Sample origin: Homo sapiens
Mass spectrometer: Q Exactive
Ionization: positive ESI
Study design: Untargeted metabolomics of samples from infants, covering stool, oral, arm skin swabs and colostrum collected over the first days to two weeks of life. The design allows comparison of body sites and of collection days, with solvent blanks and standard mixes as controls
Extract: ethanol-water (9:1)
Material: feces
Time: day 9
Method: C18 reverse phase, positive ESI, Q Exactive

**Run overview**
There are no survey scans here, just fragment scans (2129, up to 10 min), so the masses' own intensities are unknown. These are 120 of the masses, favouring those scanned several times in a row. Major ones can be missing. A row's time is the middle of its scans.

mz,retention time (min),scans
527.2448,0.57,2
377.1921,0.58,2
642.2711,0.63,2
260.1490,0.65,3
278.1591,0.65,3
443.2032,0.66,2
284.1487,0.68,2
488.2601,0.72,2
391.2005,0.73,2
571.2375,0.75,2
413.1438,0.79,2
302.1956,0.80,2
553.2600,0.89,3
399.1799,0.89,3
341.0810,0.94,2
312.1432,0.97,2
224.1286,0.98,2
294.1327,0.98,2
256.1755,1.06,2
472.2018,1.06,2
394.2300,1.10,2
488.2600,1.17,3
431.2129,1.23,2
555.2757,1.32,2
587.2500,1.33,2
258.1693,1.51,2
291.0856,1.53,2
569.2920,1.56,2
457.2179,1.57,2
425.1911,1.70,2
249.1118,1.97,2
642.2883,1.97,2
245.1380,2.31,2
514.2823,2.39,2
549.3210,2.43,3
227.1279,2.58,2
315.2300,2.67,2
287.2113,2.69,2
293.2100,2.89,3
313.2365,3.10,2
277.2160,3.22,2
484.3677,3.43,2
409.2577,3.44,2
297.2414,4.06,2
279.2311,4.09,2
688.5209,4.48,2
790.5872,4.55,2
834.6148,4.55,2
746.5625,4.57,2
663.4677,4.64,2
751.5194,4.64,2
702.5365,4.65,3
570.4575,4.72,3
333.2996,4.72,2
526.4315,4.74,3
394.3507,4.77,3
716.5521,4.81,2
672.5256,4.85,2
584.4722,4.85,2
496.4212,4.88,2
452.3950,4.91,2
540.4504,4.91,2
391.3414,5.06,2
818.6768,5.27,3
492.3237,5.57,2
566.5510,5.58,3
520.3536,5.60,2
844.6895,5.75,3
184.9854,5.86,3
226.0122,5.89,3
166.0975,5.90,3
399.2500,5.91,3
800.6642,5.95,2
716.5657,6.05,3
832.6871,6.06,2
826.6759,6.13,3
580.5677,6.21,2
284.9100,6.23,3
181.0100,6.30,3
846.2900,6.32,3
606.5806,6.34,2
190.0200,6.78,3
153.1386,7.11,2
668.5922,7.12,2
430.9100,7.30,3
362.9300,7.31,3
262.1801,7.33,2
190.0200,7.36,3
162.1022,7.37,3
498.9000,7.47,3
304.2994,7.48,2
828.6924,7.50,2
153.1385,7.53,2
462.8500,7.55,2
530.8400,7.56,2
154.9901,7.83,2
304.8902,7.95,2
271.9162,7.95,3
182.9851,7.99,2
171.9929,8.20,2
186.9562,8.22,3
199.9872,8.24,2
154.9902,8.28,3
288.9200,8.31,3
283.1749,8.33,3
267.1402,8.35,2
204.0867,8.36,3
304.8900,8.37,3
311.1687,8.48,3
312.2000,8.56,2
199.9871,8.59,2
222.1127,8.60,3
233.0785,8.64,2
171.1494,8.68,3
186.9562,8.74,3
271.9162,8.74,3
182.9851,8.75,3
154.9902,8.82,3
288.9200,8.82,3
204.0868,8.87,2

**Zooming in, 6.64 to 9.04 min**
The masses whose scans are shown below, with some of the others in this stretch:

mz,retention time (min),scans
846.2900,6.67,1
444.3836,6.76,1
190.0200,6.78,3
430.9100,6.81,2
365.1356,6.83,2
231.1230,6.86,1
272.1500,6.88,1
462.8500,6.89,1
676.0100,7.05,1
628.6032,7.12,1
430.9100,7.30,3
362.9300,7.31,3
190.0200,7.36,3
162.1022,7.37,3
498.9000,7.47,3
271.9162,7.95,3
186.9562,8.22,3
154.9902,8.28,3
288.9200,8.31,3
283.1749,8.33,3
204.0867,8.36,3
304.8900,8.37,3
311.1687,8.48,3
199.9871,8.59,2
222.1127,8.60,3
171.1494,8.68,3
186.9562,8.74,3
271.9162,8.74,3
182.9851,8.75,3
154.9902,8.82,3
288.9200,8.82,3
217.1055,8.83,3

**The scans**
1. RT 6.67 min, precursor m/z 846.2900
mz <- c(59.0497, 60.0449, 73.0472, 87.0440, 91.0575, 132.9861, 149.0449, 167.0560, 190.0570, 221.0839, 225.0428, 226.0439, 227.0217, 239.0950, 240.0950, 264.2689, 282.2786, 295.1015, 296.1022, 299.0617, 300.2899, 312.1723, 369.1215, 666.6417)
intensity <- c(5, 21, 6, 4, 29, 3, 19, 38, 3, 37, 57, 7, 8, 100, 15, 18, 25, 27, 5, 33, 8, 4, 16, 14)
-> Likely siloxane background ion.

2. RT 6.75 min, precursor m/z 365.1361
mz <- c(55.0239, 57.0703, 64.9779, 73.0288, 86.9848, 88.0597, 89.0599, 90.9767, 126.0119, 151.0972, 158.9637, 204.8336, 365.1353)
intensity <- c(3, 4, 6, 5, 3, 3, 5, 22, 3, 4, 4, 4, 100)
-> Ion formula C20H22NaO5+; adduct and structure open. This ion alone may not settle the call.

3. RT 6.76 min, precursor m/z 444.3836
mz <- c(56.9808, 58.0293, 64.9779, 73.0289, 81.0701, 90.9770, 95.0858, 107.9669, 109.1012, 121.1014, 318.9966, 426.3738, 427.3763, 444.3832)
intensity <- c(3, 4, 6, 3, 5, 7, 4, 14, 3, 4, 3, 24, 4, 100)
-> Ion formula C29H50NO2+; adduct and structure open.
Peaks: 58.0293 C2H4NO+ | 73.0289 C3H5O2+ | 81.0701 C6H9+ | 95.0858 C7H11+ | 109.1012 C8H13+ | 121.1014 C9H13+ | 426.3738 C29H48NO+ loss of H2O | 444.3832 C29H50NO2+ (precursor)

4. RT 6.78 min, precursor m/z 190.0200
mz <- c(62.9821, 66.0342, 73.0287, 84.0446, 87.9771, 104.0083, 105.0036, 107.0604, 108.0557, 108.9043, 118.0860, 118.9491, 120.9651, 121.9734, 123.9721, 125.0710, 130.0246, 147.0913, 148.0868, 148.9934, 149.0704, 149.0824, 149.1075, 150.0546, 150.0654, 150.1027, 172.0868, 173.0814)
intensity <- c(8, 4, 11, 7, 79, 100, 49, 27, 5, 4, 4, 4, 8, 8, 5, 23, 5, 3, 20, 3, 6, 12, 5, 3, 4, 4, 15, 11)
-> Unknown.

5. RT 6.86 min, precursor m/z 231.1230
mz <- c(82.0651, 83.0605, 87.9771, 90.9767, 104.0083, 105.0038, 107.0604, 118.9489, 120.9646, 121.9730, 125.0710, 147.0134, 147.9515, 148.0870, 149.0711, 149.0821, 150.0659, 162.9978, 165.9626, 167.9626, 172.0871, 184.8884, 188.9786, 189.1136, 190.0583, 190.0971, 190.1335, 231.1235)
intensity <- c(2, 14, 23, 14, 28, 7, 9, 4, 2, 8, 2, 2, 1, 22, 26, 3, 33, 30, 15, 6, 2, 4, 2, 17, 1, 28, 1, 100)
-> Ion formula C12H15N4O+; adduct and structure open. A better scan would help confirm this.
Peaks: 82.0651 C5H8N+ | 83.0605 C4H7N2+ | 107.0604 C6H7N2+ | 125.0710 C6H9N2O+ | 148.0870 C8H10N3+ loss of C4H5NO | 149.0711 C8H9N2O+ loss of C4H6N2 | 149.0821 C7H9N4+ loss of C5H6O | 150.0659 C7H8N3O+ loss of C5H7N | 172.0871 C10H10N3+ loss of C2H5NO | 189.1136 C10H13N4+ loss of C2H2O | 190.0971 C10H12N3O+ loss of C2H3N | 231.1235 C12H15N4O+ (precursor)

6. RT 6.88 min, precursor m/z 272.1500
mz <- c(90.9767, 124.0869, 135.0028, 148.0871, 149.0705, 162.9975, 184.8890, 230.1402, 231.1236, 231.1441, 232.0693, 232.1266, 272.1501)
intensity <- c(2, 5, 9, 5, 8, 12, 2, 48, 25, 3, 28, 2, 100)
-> Tentative composition C14H18N5O+. This ion alone may not settle the call.
Peaks: 124.0869 C6H10N3+ | 148.0871 C8H10N3+ | 149.0705 C8H9N2O+ | 230.1402 C12H16N5+ loss of C2H2O | 231.1236 C12H15N4O+ loss of C2H3N | 272.1501 C14H18N5O+ (precursor)

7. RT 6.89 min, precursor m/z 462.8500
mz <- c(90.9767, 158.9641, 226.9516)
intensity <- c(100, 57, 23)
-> Reads as salt cluster ion (C4H8O10Cl2Na6K+).

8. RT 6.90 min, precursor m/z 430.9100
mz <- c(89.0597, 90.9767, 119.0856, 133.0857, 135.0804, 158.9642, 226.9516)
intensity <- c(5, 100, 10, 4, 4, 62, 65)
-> Likely salt cluster ion.

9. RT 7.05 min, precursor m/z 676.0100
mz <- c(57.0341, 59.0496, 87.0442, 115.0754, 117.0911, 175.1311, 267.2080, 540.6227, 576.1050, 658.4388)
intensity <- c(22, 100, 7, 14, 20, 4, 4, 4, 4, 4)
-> Low-mass fragments fit 87.0442 C4H7O2+, 59.0496 C3H7O+, 57.0341 C3H5O+.

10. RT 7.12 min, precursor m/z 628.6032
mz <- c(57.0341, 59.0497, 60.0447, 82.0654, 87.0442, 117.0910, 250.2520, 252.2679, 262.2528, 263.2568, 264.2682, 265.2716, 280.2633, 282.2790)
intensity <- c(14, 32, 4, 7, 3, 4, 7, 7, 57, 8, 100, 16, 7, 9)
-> ceramide; Cer 42:3;O2; C42H79NO3; [M+H-H2O]+.
Peaks: 57.0341 C3H5O+ | 59.0497 C3H7O+ | 82.0654 C5H8N+ | 117.0910 C6H13O2+ | 250.2520 C17H32N+ | 252.2679 C17H34N+ | 262.2528 C18H32N+ | 264.2682 C18H34N+ | 280.2633 C18H34NO+ | 282.2790 C18H36NO+

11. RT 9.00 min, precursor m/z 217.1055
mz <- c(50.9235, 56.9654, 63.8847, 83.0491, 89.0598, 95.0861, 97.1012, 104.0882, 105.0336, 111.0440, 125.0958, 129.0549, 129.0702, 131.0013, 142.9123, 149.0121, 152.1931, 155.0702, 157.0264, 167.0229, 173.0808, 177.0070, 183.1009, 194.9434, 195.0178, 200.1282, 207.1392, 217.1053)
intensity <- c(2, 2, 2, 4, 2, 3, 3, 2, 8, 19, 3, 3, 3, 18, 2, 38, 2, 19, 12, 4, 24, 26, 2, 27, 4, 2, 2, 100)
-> Low-mass fragments fit 129.0702 C10H9+, 129.0549 C6H9O3+, 97.1012 C7H13+, 89.0598 C4H9O2+.

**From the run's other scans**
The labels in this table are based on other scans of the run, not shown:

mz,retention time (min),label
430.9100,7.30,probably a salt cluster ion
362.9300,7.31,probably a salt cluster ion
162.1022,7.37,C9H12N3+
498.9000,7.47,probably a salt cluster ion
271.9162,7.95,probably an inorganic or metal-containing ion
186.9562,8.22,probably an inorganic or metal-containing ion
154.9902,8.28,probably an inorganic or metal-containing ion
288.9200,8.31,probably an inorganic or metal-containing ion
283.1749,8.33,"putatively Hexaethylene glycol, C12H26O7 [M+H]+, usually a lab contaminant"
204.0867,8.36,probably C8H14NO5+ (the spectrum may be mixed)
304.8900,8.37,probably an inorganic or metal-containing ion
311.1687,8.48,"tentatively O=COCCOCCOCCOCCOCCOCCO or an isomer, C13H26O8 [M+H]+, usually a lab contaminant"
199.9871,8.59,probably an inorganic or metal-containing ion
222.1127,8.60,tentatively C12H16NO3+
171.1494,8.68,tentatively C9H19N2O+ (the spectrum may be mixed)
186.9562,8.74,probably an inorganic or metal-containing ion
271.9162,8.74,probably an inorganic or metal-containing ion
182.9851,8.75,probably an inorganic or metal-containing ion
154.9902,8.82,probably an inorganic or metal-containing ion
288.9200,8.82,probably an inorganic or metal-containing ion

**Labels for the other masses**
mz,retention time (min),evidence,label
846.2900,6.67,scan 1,probably a siloxane background ion
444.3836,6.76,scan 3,C29H50NO2+
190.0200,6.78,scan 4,unassigned
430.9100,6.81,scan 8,probably a salt cluster ion
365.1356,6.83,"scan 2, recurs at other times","probably C20H22NaO5+ (perhaps background, or a peak's tail)"
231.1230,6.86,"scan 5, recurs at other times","probably C12H15N4O+ (perhaps background, or a peak's tail)"
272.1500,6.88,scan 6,tentatively C14H18N5O+
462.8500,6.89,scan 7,probably a salt cluster ion
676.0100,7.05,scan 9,unassigned
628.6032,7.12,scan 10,"Cer 42:3;O2, C42H79NO3 [M+H-H2O]+"
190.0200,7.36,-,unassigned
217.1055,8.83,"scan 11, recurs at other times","unassigned (perhaps background, or a peak's tail)"